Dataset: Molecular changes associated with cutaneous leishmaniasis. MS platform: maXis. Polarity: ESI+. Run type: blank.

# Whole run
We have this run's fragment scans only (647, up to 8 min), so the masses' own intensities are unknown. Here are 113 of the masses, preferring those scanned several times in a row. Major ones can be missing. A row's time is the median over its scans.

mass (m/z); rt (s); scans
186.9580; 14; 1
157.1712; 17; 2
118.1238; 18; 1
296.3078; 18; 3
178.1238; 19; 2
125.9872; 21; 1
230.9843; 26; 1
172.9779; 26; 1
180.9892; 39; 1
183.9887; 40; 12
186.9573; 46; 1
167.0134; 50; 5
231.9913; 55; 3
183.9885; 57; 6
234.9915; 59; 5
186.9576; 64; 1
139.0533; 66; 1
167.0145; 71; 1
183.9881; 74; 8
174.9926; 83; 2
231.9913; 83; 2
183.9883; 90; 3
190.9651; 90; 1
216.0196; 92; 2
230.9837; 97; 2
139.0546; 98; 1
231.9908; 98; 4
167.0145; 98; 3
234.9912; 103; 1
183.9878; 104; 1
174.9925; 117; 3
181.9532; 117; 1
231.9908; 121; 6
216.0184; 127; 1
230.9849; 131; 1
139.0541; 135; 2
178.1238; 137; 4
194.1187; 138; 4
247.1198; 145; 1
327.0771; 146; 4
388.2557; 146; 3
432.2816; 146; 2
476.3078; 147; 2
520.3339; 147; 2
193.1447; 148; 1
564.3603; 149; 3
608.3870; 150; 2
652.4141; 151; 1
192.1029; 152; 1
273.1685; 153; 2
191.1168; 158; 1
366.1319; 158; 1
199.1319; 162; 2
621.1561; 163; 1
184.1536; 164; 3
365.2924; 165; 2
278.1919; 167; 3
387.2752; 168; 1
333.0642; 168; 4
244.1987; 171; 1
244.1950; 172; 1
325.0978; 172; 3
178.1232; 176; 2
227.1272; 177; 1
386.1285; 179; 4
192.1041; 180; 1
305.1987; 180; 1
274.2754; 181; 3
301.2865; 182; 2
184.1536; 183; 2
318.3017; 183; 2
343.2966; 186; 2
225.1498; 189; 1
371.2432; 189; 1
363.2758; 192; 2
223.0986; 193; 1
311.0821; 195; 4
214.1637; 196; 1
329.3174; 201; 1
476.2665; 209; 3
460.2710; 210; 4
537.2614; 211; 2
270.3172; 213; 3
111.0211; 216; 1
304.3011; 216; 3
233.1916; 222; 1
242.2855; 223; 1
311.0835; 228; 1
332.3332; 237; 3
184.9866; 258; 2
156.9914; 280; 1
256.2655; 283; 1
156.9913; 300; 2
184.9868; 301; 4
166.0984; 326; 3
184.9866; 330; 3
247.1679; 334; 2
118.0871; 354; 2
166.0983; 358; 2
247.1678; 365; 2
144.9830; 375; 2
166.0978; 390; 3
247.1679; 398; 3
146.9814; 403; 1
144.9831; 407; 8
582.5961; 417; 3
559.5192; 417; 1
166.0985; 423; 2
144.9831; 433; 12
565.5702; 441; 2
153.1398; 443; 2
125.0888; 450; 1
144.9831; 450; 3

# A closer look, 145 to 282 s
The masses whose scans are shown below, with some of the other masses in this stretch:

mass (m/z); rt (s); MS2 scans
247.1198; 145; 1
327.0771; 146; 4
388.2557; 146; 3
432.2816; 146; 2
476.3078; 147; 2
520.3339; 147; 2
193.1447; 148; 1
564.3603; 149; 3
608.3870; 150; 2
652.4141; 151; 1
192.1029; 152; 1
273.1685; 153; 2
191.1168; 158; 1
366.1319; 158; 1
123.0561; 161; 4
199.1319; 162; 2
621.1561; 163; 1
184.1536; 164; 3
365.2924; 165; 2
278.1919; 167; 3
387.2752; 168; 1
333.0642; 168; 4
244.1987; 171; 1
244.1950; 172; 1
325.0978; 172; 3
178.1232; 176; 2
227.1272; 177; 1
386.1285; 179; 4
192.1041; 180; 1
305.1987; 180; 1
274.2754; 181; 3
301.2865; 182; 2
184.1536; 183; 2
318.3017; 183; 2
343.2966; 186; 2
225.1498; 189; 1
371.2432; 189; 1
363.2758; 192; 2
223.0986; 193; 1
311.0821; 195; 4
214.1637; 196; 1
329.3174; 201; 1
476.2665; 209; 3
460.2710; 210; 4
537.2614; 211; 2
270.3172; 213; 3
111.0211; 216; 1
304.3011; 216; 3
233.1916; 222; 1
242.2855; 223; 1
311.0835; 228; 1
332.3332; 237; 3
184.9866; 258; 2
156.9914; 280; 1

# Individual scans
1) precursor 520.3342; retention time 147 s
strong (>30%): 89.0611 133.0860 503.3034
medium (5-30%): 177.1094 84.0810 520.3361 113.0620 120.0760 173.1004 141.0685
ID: Likely undecaethylene glycol, OCCOCCOCCOCCOCCOCCOCCOCCOCCOCCOCCO (C22H46O12, [M+NH4]+). (p = 0.83). Likely class: Organooxygen compounds.
Peak assignments: 520.3361: C22H50NO12+ precursor; 503.3034: C22H47O12+ loss of NH3; 141.0685: C11H9+; 133.0860: C6H13O3+; 89.0611: C4H9O2+
Chance of each structure for C22H46O12 [M+NH4]+: undecaethylene glycol, OCCOCCOCCOCCOCCOCCOCCOCCOCCOCCOCCO, p=83%; something else, p=17%

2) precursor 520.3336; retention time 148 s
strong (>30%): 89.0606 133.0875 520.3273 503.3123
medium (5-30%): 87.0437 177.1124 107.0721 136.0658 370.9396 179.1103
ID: Likely undecaethylene glycol, OCCOCCOCCOCCOCCOCCOCCOCCOCCOCCOCCO (C22H46O12, [M+NH4]+). (p = 0.83). Likely class: Organooxygen compounds.
Peak assignments: 503.3123: C22H47O12+ loss of NH3; 177.1124: C8H17O4+; 133.0875: C6H13O3+; 107.0721: C4H11O3+; 89.0606: C4H9O2+; 87.0437: C4H7O2+
Chance of each structure for C22H46O12 [M+NH4]+: undecaethylene glycol, OCCOCCOCCOCCOCCOCCOCCOCCOCCOCCOCCO, p=83%; something else, p=17%

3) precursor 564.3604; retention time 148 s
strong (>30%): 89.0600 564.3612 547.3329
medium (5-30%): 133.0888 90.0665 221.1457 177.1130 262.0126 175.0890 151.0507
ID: Best ion formula, uncertain: C24H54NO13+. (p = 0.89).
Peak assignments: 564.3612: C24H54NO13+ precursor; 547.3329: C24H51O13+ loss of NH3; 177.1130: C8H17O4+; 89.0600: C4H9O2+

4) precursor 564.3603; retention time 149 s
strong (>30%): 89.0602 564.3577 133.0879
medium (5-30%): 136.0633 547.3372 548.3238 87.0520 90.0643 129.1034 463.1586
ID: Likely dodecaethylene glycol, OCCOCCOCCOCCOCCOCCOCCOCCOCCOCCOCCOCCO (C24H50O13, [M+NH4]+). (p = 0.83).
Peak assignments: 564.3577: C24H54NO13+ precursor; 548.3238: C23H50NO13+ loss of CH4; 547.3372: C24H51O13+ loss of NH3; 133.0879: C6H13O3+; 89.0602: C4H9O2+
Chance of each structure for C24H50O13 [M+NH4]+: dodecaethylene glycol, OCCOCCOCCOCCOCCOCCOCCOCCOCCOCCOCCOCCO, p=83%; something else, p=17%

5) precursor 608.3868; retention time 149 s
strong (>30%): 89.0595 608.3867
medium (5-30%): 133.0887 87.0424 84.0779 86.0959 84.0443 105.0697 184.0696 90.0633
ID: Best ion formula, uncertain: C26H58NO14+. (p = 0.75).
Peak assignments: 608.3867: C26H58NO14+ precursor; 105.0697: C8H9+; 89.0595: C4H9O2+; 87.0424: C4H7O2+

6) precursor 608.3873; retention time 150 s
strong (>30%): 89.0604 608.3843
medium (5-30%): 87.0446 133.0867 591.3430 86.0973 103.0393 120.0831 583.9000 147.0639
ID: Likely HO-PEG13-OH, OCCOCCOCCOCCOCCOCCOCCOCCOCCOCCOCCOCCOCCO (C26H54O14, [M+NH4]+). (p = 0.83).
Peak assignments: 608.3843: C26H58NO14+ precursor; 147.0639: C6H11O4+; 133.0867: C6H13O3+; 103.0393: C4H7O3+; 89.0604: C4H9O2+; 87.0446: C4H7O2+
Chance of each structure for C26H54O14 [M+NH4]+: HO-PEG13-OH, OCCOCCOCCOCCOCCOCCOCCOCCOCCOCCOCCOCCOCCO, p=83%; something else, p=17%

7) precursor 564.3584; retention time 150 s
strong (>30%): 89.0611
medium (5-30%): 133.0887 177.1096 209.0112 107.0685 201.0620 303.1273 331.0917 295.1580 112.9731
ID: Best ion formula, uncertain: C24H54NO13+. (p = 0.58).
Peak assignments: 303.1273: C10H23O10+; 201.0620: C5H13O8+; 89.0611: C4H9O2+

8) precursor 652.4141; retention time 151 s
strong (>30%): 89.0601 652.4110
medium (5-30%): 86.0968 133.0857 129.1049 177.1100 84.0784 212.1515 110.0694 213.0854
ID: Low-mass fragments fit 89.0601 C4H9O2+, 86.0968 C5H12N+. Often a marker: 89.0601 (polyethylene glycol unit), 86.0968 (leucine or isoleucine immonium); isomers are possible. Formula: undetermined. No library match.

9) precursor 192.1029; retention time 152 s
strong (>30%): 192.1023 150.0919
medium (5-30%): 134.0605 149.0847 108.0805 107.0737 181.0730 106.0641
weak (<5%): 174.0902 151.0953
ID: Composition C11H14NO2+; not identified further. (p = 1.00). Likely class: Pyridines and derivatives.
Peak assignments: 192.1023: C11H14NO2+ precursor; 174.0902: C11H12NO+ loss of H2O; 150.0919: C9H12NO+ loss of C2H2O; 134.0605: C8H8NO+ loss of C3H6O; 108.0805: C7H10N+ loss of C4H4O2; 106.0641: C7H8N+ loss of C4H6O2

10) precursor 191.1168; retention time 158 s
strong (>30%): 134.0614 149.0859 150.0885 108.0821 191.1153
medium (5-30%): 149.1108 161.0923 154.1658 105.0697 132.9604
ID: Low-mass fragments fit 108.0821 C7H10N+. Formula: undetermined. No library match.

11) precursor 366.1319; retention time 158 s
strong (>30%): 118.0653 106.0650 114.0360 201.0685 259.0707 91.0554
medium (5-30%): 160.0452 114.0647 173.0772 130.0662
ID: Low-mass fragments fit 114.0647 C4H8N3O+. Formula: undetermined. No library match.

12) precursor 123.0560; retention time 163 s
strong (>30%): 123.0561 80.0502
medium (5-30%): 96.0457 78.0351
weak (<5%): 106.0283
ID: Likely Nicotinamide, NC(=O)c1cccnc1 (C6H6N2O, [M+H]+). (p = 0.90). Likely class: Pyridines and derivatives.
Peak assignments: 123.0561: C6H7N2O+ precursor; 106.0283: C6H4NO+ loss of NH3; 96.0457: C5H6NO+ loss of HCN; 80.0502: C5H6N+ loss of HNCO; 78.0351: C5H4N+ loss of CH3NO
Chance of each structure for C6H6N2O [M+H]+: Nicotinamide, NC(=O)c1cccnc1, p=90%; something else, p=10%

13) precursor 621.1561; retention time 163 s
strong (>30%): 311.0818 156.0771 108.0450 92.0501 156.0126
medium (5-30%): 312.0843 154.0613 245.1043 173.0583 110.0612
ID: Composition C24H29N8O8S2+; not identified further. (p = 0.99). Likely class: Benzene and substituted derivatives.
Peak assignments: 156.0771: C6H10N3O2+; 154.0613: C6H8N3O2+; 110.0612: C6H8NO+; 108.0450: C6H6NO+; 92.0501: C6H6N+

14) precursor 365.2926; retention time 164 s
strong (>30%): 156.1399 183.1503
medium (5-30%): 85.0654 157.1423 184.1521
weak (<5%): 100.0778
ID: Composition C20H37N4O2+; not identified further. (p = 0.97).
Peak assignments: 183.1503: C10H19N2O+ loss of C10H18N2O; 156.1399: C9H18NO+; 85.0654: C5H9O+

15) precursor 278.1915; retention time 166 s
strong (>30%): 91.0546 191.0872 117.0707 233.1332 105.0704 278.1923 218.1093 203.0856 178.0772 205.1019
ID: [M+H]+ of Amitriptyline (C20H23N); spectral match. CN(C)CCC=C1c2ccccc2CCc2ccccc21. Compound class: Benzenoids > Dibenzocycloheptenes.
Peak assignments: 278.1923: C20H24N+ precursor; 233.1332: C18H17+ loss of C2H7N; 205.1019: C16H13+ loss of C4H11N; 191.0872: C15H11+ loss of C5H13N; 117.0707: C9H9+ loss of C11H15N; 105.0704: C8H9+ loss of C12H15N; 91.0546: C7H7+ benzyl/tropylium

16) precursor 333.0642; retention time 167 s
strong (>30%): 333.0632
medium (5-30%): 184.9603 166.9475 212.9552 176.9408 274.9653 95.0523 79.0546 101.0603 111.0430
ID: Composition C12H14N4NaO4S+; not identified further. This ion alone may not settle the call.

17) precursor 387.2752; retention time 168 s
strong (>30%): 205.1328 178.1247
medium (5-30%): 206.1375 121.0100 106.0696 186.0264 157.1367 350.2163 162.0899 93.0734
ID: Composition C20H36N4NaO2+; not identified further. This ion alone may not settle the call. (p = 0.94).
Peak assignments: 178.1247: C11H16NO+

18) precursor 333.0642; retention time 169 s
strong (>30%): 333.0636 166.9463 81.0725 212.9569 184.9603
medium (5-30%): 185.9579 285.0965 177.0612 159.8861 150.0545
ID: Composition C12H14N4NaO4S+; not identified further. This ion alone may not settle the call. Some main peaks are unassigned, so the spectrum may be mixed.

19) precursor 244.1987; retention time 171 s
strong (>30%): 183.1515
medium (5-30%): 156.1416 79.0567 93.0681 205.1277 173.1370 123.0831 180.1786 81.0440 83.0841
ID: Low-mass fragments fit 83.0841 C6H11+. Formula: undetermined. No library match.

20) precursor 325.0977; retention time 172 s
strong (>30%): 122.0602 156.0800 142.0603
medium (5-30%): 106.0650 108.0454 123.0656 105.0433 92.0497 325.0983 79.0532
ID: Best ion formula, uncertain: C13H17N4O4S+. (p = 0.59).
Peak assignments: 325.0983: C13H17N4O4S+ precursor; 156.0800: C11H10N+ loss of C2H7N3O4S; 142.0603: C5H8N3O2+ loss of C8H9NO2S; 122.0602: C7H8NO+; 108.0454: C6H6NO+; 106.0650: C7H8N+; 105.0433: C6H5N2+; 92.0497: C6H6N+; 79.0532: C6H7+

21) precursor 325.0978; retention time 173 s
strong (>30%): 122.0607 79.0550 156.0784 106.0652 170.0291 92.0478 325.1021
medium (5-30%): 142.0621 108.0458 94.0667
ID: C13H17N4O4S+; most likely C13H16N4O4S as [M+H]+. No structure assigned. (p = 0.81).
Peak assignments: 170.0291: C7H8NO2S+ loss of C6H9N3O2; 142.0621: C5H8N3O2+ loss of C8H9NO2S; 122.0607: C7H8NO+; 108.0458: C6H6NO+; 106.0652: C7H8N+; 94.0667: C6H8N+; 79.0550: C6H7+
Chance of each structure for C13H16N4O4S [M+H]+: CNc1ccc(S(=O)(=O)Nc2ncnc(OC)c2OC)cc1, p=10%; something else, p=90%

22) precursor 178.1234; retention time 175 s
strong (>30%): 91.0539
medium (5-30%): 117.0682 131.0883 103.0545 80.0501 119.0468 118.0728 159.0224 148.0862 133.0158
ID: C11H16NO+; most likely C11H15NO as [M+H]+. No structure assigned. (p = 0.91).
Peak assignments: 103.0545: C8H7+ loss of C3H9NO; 91.0539: C7H7+ loss of C4H9NO; 80.0501: C5H6N+ loss of C6H10O
Chance of each structure for C11H15NO [M+H]+: Phenmetrazine, CC1NCCOC1c1ccccc1, p=15%; something else, p=85%

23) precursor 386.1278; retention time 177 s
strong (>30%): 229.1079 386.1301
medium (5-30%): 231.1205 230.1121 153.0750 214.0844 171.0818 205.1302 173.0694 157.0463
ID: Best ion formula, uncertain: C18H20N5O3S+. (p = 0.64).
Peak assignments: 386.1301: C18H20N5O3S+ precursor; 231.1205: C15H19S+ loss of C3HN5O3; 229.1079: C12H13N4O+ loss of C6H7NO2S; 171.0818: C12H11O+; 153.0750: C9H13S+

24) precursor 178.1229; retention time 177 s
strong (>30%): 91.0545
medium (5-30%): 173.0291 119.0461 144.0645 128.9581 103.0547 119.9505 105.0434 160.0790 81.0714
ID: Best ion formula, uncertain: C11H16NO+. (p = 0.80).
Peak assignments: 103.0547: C8H7+ loss of C3H9NO; 91.0545: C7H7+ loss of C4H9NO; 81.0714: C6H9+ loss of C5H7NO

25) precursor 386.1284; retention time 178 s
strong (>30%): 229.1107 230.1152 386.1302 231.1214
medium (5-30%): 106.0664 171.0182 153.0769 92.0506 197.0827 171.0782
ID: C18H20N5O3S+; most likely C18H19N5O3S as [M+H]+. No structure assigned. (p = 0.83).
Peak assignments: 386.1302: C18H20N5O3S+ precursor; 231.1214: C15H19S+ loss of C3HN5O3; 197.0827: C11H9N4+ loss of C7H11NO3S; 171.0782: C7H11N2O3+; 153.0769: C6H9N4O+; 106.0664: C7H8N+; 92.0506: C6H6N+
Chance of each structure for C18H19N5O3S [M+H]+: COc1ccc(C)c(Nc2nccnc2NS(=O)(=O)c2cccc(N)c2)c1, p=20%; something else, p=80%

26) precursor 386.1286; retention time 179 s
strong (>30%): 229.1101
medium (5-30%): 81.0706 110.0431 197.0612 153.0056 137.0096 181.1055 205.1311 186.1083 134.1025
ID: C18H20N5O3S+; most likely C18H19N5O3S as [M+H]+. No structure assigned. A better scan would help confirm this. (p = 0.77).
Peak assignments: 153.0056: C4HN4O3+; 137.0096: C4HN4O2+; 81.0706: C6H9+
Chance of each structure for C18H19N5O3S [M+H]+: COc1ccc(C)c(Nc2nccnc2NS(=O)(=O)c2cccc(N)c2)c1, p=14%; something else, p=86%

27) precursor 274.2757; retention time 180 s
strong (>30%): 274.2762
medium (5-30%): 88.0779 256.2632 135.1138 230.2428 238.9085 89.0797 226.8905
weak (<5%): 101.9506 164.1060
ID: Best ion formula, uncertain: C16H36NO2+. A better scan would help confirm this.

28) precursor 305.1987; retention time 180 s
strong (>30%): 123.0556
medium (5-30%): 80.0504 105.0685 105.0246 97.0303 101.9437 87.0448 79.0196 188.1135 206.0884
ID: Low-mass fragments fit 97.0303 C5H5O2+, 87.0448 C4H7O2+, 80.0504 C5H6N+. Formula: undetermined. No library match.

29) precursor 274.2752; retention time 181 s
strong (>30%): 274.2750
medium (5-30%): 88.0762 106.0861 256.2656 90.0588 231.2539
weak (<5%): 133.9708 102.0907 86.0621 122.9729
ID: Best ion formula, uncertain: C16H36NO2+.

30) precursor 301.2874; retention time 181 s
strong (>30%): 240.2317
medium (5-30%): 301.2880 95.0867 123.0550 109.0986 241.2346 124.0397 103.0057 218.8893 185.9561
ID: Tentatively lauramidopropyl dimethylamine oxide, CCCCCCCCCCCC(=O)NCCC[N+](C)(C)[O-] or a related isomer (C17H36N2O2, [M+H]+). (p = 0.68). Likely class: Fatty Acyls. A better scan would help confirm this.
Peak assignments: 301.2880: C17H37N2O2+ precursor; 240.2317: C15H30NO+ loss of C2H7NO; 95.0867: C7H11+

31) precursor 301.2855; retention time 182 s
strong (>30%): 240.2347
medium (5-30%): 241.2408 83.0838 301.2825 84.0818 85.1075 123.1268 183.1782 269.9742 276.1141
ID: C17H37N2O2+; most likely C17H36N2O2 as [M+H]+. No structure assigned. (p = 0.84).
Peak assignments: 301.2825: C17H37N2O2+ precursor; 240.2347: C15H30NO+ loss of C2H7NO; 84.0818: C5H10N+; 83.0838: C6H11+

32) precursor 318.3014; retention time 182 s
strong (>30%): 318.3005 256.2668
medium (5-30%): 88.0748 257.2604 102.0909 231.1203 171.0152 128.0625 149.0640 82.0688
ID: Best ion formula, uncertain: C18H40NO3+.

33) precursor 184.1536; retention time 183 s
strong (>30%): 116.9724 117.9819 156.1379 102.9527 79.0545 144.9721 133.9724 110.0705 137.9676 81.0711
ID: Formula: undetermined. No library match.

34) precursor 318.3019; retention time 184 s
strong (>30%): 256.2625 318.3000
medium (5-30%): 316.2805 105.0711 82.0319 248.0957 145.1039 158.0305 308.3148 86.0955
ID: Best ion formula, uncertain: C18H40NO3+.

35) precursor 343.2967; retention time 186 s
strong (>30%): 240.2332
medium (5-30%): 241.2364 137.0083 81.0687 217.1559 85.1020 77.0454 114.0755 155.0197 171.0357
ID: Composition C19H39N2O3+; not identified further. (p = 0.96).
Peak assignments: 240.2332: C15H30NO+ loss of C4H9NO2; 217.1559: C10H21N2O3+ loss of C9H18; 85.1020: C6H13+; 81.0687: C6H9+

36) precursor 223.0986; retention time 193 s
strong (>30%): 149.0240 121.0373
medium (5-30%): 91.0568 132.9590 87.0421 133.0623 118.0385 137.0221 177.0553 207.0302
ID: C12H15O4+; most likely C12H14O4 as [M+H]+. No structure assigned.

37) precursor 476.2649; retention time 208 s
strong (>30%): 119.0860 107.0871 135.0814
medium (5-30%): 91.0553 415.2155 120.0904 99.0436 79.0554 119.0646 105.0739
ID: Low-mass fragments fit 107.0871 C8H11+, 79.0554 C6H7+. Formula: undetermined. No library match.

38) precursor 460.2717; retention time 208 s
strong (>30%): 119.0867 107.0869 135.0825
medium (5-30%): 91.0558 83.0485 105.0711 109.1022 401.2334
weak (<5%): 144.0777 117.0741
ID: Best ion formula, uncertain: C26H38NO6+. (p = 0.81).
Peak assignments: 401.2334: C24H33O5+ loss of C2H5NO; 135.0825: C9H11O+; 119.0867: C9H11+; 109.1022: C8H13+; 107.0869: C8H11+; 105.0711: C8H9+; 91.0558: C7H7+; 83.0485: C5H7O+

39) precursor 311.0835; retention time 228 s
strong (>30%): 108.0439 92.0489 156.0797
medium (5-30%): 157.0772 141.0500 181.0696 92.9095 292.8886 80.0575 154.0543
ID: Tentatively Sulfadimethoxine, COc1cc(NS(=O)(=O)c2ccc(N)cc2)nc(OC)n1 or a related isomer (C12H14N4O4S, [M+H]+). (p = 0.54). Likely class: Benzene and substituted derivatives.
Peak assignments: 181.0696: C10H13OS+ loss of C2H2N4O3; 157.0772: C10H9N2+ loss of C2H6N2O4S; 156.0797: C11H10N+ loss of CH5N3O4S; 141.0500: C6H9N2S+ loss of C6H6N2O4; 108.0439: C6H6NO+; 92.0489: C6H6N+
Chance of each structure for C12H14N4O4S [M+H]+: Sulfadimethoxine, COc1cc(NS(=O)(=O)c2ccc(N)cc2)nc(OC)n1, p=35%; something else, p=65%

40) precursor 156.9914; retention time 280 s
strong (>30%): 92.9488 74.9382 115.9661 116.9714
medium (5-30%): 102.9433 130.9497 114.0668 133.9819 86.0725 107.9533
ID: Likely inorganic or metal-containing ion. (p = 0.80)

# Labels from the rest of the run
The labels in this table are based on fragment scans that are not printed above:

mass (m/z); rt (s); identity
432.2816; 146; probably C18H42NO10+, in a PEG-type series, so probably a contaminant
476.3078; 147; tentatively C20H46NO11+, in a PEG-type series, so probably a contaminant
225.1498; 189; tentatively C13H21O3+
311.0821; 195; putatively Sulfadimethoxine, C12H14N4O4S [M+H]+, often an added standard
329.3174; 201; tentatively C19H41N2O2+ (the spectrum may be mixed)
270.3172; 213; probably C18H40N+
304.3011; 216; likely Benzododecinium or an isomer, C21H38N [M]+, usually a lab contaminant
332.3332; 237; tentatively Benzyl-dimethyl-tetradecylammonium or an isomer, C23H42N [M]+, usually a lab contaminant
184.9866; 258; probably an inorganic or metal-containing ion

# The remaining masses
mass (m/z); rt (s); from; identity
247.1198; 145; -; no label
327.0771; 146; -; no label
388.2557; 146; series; probably a PEG-type polymer or detergent, in a series 44.026 Da apart in neutral mass
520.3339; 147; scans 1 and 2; likely undecaethylene glycol, C22H46O12 [M+NH4]+, usually a lab contaminant
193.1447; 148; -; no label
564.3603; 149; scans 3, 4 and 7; likely dodecaethylene glycol, C24H50O13 [M+NH4]+, usually a lab contaminant
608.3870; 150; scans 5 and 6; likely HO-PEG13-OH, C26H54O14 [M+NH4]+, usually a lab contaminant
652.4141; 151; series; probably a PEG-type polymer or detergent, in a series 44.026 Da apart in neutral mass
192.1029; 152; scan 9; C11H14NO2+
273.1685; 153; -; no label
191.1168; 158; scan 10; no label
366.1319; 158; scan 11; no label
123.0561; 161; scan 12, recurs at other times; likely Nicotinamide, C6H6N2O [M+H]+ (perhaps background, or a peak's tail)
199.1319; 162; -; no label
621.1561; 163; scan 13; C24H29N8O8S2+
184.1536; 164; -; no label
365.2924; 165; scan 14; C20H37N4O2+
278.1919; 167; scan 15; putatively Amitriptyline, C20H23N [M+H]+
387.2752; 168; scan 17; probably C20H36N4NaO2+
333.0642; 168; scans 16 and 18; probably C12H14N4NaO4S+
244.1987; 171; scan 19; no label
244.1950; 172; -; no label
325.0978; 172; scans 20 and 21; probably C13H16N4O4S [M+H]+
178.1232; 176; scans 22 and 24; probably C11H15NO [M+H]+
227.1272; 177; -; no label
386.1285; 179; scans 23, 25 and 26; probably C18H19N5O3S [M+H]+
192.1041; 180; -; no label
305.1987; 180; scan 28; no label
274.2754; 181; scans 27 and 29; tentatively C16H36NO2+
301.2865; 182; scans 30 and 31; tentatively lauramidopropyl dimethylamine oxide or an isomer, C17H36N2O2 [M+H]+, usually a lab contaminant
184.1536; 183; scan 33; no label
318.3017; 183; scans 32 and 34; tentatively C18H40NO3+
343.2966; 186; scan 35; C19H39N2O3+
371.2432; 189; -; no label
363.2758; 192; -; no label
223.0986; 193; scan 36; probably C12H14O4 [M+H]+
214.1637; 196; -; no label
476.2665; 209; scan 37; no label
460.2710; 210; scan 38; tentatively C26H38NO6+
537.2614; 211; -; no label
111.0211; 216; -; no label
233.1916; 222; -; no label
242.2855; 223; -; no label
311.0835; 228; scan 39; tentatively Sulfadimethoxine or an isomer, C12H14N4O4S [M+H]+, often an added standard
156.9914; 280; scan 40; probably an inorganic or metal-containing ion